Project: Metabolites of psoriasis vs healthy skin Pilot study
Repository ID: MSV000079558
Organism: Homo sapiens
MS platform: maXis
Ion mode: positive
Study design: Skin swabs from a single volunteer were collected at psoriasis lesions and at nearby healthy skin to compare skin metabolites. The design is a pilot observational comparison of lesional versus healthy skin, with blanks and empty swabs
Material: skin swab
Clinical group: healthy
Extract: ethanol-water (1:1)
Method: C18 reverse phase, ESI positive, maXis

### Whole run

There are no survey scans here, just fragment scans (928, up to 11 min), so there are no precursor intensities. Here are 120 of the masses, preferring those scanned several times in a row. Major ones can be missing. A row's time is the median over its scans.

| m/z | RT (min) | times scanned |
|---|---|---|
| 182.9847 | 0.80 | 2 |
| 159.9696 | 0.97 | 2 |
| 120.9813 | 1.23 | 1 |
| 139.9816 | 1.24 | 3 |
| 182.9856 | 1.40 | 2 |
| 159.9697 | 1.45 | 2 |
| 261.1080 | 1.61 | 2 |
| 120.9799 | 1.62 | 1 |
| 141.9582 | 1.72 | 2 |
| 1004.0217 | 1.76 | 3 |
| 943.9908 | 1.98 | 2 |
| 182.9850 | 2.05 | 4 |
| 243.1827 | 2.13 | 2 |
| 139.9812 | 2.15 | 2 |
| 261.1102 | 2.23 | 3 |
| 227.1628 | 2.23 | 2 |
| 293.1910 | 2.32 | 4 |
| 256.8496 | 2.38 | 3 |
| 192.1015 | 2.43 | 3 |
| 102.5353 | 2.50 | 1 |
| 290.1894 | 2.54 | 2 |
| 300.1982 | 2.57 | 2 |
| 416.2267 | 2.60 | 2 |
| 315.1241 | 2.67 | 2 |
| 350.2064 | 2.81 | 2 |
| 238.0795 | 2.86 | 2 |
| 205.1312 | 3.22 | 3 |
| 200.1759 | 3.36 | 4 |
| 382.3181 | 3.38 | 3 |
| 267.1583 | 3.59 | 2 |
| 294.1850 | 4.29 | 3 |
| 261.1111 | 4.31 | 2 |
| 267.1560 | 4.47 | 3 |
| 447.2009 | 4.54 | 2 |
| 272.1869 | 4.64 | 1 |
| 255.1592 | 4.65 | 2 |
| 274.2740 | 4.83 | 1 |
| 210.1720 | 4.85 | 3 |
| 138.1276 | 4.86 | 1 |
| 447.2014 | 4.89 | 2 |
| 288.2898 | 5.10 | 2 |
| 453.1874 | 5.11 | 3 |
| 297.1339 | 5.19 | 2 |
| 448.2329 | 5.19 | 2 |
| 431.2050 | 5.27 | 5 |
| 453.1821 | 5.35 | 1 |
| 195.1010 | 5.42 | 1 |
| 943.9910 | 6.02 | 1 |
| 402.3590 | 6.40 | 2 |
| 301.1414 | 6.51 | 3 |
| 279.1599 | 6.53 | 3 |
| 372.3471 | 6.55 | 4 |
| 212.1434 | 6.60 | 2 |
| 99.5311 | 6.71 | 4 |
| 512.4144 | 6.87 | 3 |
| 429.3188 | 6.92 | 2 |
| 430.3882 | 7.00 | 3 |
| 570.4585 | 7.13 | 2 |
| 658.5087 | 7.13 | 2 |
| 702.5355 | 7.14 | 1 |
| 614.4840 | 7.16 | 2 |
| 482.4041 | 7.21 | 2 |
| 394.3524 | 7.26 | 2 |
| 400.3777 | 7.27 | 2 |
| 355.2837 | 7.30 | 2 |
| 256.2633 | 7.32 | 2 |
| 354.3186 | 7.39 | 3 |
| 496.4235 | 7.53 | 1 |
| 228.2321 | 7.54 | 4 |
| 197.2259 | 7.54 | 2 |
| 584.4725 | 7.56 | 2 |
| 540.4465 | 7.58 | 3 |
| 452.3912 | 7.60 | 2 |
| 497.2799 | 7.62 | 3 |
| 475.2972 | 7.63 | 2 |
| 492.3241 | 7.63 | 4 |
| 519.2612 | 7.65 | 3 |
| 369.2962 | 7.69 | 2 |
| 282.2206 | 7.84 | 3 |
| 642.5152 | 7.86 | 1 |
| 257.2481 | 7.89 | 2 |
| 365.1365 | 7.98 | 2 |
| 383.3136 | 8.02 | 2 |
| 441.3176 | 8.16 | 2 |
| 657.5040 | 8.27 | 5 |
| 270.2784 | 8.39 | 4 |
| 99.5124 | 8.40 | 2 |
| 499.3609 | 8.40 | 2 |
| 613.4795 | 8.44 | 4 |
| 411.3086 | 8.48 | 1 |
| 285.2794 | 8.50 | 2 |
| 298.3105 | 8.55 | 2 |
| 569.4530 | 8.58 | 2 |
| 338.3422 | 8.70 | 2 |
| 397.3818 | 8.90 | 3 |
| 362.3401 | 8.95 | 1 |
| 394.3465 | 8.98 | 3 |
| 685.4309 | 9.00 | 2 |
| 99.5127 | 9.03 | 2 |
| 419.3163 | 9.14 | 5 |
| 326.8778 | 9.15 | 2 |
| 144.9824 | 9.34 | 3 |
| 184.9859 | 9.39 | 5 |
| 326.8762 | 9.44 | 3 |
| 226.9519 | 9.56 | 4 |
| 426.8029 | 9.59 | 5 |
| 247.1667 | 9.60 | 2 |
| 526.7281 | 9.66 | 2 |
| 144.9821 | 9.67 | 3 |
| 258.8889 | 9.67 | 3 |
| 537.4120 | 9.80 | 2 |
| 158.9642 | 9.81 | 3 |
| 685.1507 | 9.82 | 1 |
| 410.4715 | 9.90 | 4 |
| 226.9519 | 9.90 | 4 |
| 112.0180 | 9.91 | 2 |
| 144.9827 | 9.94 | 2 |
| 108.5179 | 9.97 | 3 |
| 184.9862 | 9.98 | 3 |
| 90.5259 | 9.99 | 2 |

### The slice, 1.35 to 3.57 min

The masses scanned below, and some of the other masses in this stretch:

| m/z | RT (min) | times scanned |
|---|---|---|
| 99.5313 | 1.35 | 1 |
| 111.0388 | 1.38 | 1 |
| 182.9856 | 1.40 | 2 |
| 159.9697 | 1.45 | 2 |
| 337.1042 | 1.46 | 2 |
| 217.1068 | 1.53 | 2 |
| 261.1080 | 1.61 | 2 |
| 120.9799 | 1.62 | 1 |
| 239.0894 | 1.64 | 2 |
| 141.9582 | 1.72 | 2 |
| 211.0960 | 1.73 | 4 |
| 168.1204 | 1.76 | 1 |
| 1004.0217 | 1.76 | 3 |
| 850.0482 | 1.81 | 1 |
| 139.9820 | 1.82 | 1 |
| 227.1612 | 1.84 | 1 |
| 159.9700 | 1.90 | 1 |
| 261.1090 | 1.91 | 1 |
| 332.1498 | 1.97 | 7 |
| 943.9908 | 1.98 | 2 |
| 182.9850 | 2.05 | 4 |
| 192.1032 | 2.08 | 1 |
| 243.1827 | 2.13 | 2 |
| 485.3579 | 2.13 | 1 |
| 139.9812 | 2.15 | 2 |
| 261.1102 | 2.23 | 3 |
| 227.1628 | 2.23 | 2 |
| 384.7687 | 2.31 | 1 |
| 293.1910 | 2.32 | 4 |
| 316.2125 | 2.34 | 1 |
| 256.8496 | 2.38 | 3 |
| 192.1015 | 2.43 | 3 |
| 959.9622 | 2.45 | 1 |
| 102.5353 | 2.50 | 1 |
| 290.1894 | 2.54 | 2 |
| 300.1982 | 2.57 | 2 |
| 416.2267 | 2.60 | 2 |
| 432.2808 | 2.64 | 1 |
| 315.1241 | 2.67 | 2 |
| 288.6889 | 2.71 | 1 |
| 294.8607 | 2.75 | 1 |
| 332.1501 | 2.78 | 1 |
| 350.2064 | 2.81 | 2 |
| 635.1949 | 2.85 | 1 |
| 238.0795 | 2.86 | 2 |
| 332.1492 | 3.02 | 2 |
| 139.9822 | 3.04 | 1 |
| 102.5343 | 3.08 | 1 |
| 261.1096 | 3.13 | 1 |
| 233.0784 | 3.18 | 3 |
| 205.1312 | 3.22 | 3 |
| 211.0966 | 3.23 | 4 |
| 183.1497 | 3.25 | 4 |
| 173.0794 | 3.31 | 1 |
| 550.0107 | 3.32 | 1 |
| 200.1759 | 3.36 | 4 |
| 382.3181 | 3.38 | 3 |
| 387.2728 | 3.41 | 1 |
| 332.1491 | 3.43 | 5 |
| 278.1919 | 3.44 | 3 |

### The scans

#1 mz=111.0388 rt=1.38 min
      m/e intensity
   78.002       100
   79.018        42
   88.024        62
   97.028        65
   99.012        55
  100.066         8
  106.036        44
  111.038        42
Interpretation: No confident formula. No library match.

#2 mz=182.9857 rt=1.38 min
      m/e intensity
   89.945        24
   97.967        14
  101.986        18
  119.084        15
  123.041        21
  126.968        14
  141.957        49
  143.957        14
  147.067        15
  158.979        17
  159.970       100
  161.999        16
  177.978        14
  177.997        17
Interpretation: Reads as inorganic or metal-containing ion. This scan alone may not settle the call. Estimated probability 0.76.

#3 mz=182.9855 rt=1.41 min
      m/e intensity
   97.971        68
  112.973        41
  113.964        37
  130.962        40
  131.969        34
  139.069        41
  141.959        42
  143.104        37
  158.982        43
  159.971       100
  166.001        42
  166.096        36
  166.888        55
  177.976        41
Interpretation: Reads as inorganic or metal-containing ion. Estimated probability 0.65.

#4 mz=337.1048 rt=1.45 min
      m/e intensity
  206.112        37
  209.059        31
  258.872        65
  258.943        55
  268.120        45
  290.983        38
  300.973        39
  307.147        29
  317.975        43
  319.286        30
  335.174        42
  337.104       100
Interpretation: Tentative composition C18H18NaO5+. Another ion of the same compound would help confirm this. Much of the strong signal is not assigned to this ion.

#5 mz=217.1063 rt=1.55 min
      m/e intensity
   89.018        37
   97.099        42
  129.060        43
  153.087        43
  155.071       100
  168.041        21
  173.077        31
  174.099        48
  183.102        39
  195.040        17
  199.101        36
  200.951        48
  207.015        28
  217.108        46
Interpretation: Tentative composition C10H17O5+. This scan alone may not settle the call. Much of the strong signal is not assigned to this ion.

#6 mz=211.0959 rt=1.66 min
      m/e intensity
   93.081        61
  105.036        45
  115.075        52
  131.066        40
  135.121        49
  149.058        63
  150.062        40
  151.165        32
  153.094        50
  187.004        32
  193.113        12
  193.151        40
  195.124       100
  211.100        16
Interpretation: Tentative composition C11H15O4+. This scan alone may not settle the call. Much of the strong signal is not assigned to this ion.

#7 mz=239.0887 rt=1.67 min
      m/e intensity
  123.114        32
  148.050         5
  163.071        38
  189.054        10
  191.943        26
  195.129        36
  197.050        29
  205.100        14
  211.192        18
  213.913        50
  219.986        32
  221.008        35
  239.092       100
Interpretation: Losses from the precursor: H2S to 205.100. No confident formula. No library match.

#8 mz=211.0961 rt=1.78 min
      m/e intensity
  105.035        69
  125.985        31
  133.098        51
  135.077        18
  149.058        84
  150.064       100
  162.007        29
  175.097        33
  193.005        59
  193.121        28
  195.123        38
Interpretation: Tentative composition C11H15O4+. This scan alone may not settle the call. Much of the strong signal is not assigned to this ion.

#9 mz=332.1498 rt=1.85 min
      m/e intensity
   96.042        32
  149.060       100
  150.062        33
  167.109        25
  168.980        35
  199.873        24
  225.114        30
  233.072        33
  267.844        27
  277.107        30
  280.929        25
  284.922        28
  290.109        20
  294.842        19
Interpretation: Tentative composition C18H22NO5+. Much of the strong signal is not assigned to this ion.

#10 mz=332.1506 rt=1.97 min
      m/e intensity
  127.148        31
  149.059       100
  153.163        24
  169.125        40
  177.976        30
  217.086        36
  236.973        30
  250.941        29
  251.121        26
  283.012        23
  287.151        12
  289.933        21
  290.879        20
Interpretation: Tentative composition C18H22NO5+. This scan alone may not settle the call.

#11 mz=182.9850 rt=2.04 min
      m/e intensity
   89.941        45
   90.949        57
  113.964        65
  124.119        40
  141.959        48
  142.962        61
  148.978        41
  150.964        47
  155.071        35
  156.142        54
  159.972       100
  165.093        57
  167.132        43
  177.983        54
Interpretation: Reads as inorganic or metal-containing ion. Estimated probability 0.65.

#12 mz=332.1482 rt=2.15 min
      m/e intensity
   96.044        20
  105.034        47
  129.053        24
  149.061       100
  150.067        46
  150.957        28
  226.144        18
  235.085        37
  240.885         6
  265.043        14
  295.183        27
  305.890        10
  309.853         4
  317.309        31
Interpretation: Tentative composition C18H22NO5+. This scan alone may not settle the call.

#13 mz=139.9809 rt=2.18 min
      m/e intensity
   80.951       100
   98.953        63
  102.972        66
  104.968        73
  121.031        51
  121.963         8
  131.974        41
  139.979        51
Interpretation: Reads as inorganic or metal-containing ion. Estimated probability 0.65.

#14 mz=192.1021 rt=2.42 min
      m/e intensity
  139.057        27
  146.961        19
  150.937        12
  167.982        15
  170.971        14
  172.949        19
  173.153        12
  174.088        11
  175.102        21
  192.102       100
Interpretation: Tentative composition C11H14NO2+. Much of the strong signal is not assigned to this ion.

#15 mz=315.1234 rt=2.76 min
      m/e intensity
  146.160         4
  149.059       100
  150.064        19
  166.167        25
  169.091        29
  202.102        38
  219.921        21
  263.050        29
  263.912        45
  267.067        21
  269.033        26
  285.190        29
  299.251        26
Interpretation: Tentative composition C18H19O5+. Another ion of the same compound would help confirm this. Much of the strong signal is not assigned to this ion.

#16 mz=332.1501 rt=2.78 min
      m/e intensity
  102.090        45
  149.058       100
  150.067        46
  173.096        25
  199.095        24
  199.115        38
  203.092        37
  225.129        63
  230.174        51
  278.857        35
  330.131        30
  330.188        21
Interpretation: Tentative composition C18H22NO5+. This scan alone may not settle the call.

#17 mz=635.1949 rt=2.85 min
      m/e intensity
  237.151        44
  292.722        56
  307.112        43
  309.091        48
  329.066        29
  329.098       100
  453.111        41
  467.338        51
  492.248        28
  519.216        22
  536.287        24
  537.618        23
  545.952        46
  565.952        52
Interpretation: Tentative composition C28H36NaO15+.

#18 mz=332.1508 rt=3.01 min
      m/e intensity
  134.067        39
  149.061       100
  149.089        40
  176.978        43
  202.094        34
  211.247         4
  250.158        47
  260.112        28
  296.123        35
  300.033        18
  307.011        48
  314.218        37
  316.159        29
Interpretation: Tentative composition C18H22NO5+. This scan alone may not settle the call. Much of the strong signal is not assigned to this ion.

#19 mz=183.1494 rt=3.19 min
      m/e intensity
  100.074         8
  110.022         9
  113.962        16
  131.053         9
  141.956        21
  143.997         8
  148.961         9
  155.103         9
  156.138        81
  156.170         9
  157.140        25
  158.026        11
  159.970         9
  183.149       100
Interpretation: Tentative composition C10H19N2O+.

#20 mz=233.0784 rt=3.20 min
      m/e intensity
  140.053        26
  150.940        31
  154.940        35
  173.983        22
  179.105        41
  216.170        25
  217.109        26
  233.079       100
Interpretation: Tentative composition C11H14NaO4+. Another ion of the same compound would help confirm this. Much of the strong signal is not assigned to this ion.

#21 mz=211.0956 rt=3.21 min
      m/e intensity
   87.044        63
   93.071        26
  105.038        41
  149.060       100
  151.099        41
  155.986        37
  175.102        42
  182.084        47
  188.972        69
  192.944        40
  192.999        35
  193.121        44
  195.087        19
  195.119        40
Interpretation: Tentative composition C11H15O4+. This scan alone may not settle the call. Much of the strong signal is not assigned to this ion.

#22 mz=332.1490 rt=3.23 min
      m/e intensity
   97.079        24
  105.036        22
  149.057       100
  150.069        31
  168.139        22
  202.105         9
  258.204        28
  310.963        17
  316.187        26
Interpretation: Tentative composition C18H22NO5+. Much of the strong signal is not assigned to this ion.

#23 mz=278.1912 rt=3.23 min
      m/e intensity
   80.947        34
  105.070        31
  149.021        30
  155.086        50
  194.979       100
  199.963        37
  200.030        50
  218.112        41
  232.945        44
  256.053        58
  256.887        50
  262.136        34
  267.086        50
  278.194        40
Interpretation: No confident formula. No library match.

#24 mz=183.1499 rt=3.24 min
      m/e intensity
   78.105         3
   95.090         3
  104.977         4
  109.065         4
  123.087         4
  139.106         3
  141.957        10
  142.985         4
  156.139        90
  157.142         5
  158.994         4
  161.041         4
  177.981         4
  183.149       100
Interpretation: Likely formula C10H18N2O ([M+H]+, ion C10H19N2O+). This scan alone may not settle the call. Estimated probability 0.82.
Annotated peaks: 183.149 C10H19N2O+ precursor; 156.139 C9H18NO+; 109.065 C7H9O+

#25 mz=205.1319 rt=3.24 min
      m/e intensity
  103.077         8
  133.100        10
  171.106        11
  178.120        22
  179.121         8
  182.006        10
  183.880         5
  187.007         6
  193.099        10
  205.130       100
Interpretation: Composition C10H18N2NaO+; not identified further. Another ion of the same compound would help confirm this.

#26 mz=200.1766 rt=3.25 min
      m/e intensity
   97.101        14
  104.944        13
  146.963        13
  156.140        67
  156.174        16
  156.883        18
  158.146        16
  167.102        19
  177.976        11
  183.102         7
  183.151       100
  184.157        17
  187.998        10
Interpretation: Tentative composition C10H22N3O+. The call may need more than this one scan.

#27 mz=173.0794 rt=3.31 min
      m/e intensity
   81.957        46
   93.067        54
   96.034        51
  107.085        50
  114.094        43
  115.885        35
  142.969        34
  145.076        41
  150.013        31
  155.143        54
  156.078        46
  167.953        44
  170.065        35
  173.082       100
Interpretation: No confident formula. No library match.

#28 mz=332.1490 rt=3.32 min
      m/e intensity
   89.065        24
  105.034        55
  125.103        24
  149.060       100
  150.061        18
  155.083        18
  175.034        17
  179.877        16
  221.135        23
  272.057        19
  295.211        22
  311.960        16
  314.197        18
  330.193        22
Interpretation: Tentative composition C18H22NO5+. Much of the strong signal is not assigned to this ion.

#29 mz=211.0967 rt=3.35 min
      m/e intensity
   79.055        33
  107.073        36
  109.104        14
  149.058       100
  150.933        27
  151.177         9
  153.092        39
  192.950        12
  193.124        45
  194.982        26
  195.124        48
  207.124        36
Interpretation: Composition C11H15O4+; not identified further. This scan alone may not settle the call. Much of the strong signal is not assigned to this ion.

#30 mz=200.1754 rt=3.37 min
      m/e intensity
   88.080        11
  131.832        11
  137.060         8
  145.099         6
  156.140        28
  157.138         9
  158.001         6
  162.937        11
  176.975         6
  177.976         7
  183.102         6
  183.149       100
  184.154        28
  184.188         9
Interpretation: Tentative composition C10H22N3O+. The call may need more than this one scan. Estimated probability 0.76.
Possible structures for C10H18N2O [M+NH4]+ (probability): N-(1-cyano-2-methylpropyl)-2,2-dimethylpropanamide, CC(C)C(C#N)NC(=O)C(C)(C)C (11%); N-(2-cyanobutan-2-yl)-2,2-dimethylpropanamide, CCC(C)(C#N)NC(=O)C(C)(C)C (7%); N-(1-cyanobutyl)-2,2-dimethylpropanamide, CCCC(C#N)NC(=O)C(C)(C)C (5%); N-(1-cyano-2-methylpropyl)-3-methylbutanamide, CC(C)CC(=O)NC(C#N)C(C)C (4%); other (73%)
Annotated peaks: 183.149 C10H19N2O+

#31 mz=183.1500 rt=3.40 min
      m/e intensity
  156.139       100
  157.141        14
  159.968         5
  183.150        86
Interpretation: Likely formula C10H18N2O ([M+H]+, ion C10H19N2O+). This scan alone may not settle the call. Estimated probability 0.90.
Annotated peaks: 183.150 C10H19N2O+ precursor; 156.139 C9H18NO+

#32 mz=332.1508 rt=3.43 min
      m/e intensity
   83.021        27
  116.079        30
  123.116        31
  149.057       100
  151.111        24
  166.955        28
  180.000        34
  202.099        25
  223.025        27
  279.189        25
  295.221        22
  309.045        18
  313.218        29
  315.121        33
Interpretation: Tentative composition C18H22NO5+. This scan alone may not settle the call. Much of the strong signal is not assigned to this ion.

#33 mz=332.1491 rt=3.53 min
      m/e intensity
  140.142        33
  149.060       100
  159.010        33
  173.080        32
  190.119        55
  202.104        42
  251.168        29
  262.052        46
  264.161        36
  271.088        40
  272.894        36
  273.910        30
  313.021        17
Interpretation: Tentative composition C18H22NO5+. This scan alone may not settle the call.

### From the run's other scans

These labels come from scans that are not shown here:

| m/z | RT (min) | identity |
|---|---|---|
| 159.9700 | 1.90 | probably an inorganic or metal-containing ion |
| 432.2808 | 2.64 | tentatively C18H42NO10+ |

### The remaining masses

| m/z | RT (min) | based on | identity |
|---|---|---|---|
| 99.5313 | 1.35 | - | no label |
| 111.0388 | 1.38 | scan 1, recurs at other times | no label (perhaps background, or a peak's tail) |
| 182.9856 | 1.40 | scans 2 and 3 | probably an inorganic or metal-containing ion |
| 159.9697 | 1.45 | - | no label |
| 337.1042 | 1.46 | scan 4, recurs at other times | tentatively C18H18NaO5+ (the spectrum may be mixed) (perhaps background, or a peak's tail) |
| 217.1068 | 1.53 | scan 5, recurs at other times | tentatively C10H17O5+ (the spectrum may be mixed) (perhaps background, or a peak's tail) |
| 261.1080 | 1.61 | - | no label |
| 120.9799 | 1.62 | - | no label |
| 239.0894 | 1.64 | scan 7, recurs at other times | no label (perhaps background, or a peak's tail) |
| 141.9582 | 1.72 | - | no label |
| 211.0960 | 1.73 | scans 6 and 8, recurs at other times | tentatively C11H15O4+ (the spectrum may be mixed) (perhaps background, or a peak's tail) |
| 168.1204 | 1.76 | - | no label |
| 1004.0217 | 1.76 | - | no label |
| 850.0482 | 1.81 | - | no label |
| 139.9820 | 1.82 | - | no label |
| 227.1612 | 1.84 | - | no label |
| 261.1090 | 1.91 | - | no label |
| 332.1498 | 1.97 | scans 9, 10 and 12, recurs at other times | tentatively C18H22NO5+ (the spectrum may be mixed) (perhaps background, or a peak's tail) |
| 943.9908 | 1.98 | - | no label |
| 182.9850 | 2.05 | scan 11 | probably an inorganic or metal-containing ion |
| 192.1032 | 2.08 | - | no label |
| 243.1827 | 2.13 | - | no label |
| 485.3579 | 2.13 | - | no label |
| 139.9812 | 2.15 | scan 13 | probably an inorganic or metal-containing ion |
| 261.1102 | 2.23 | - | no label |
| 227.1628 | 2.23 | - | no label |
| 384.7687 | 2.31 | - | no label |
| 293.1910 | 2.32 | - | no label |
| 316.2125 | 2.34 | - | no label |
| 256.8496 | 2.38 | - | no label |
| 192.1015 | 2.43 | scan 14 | tentatively C11H14NO2+ (the spectrum may be mixed) |
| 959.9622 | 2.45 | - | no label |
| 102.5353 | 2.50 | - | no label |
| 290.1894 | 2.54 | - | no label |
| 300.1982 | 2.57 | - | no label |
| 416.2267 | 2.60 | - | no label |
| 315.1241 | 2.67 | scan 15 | tentatively C18H19O5+ (the spectrum may be mixed) |
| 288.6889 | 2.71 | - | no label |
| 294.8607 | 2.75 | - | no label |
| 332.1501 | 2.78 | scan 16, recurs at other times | tentatively C18H22NO5+ (perhaps background, or a peak's tail) |
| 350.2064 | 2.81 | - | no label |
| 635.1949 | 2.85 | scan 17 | tentatively C28H36NaO15+ |
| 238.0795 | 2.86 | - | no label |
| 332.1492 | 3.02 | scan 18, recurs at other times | tentatively C18H22NO5+ (the spectrum may be mixed) (perhaps background, or a peak's tail) |
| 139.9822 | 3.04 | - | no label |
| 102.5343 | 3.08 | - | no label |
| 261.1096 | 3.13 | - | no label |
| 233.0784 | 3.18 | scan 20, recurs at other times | tentatively C11H14NaO4+ (the spectrum may be mixed) (perhaps background, or a peak's tail) |
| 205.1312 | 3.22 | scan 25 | probably C10H18N2NaO+ |
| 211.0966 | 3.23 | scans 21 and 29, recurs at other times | tentatively C11H15O4+ (the spectrum may be mixed) (perhaps background, or a peak's tail) |
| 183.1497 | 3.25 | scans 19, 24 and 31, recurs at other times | probably C10H18N2O [M+H]+ (perhaps background, or a peak's tail) |
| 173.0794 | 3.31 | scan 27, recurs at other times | no label (perhaps background, or a peak's tail) |
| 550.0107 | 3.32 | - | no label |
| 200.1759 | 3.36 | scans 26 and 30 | tentatively C10H22N3O+ |
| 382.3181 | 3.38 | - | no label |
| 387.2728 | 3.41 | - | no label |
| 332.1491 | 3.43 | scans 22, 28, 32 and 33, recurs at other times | tentatively C18H22NO5+ (the spectrum may be mixed) (perhaps background, or a peak's tail) |
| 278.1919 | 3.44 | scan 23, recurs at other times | no label (perhaps background, or a peak's tail) |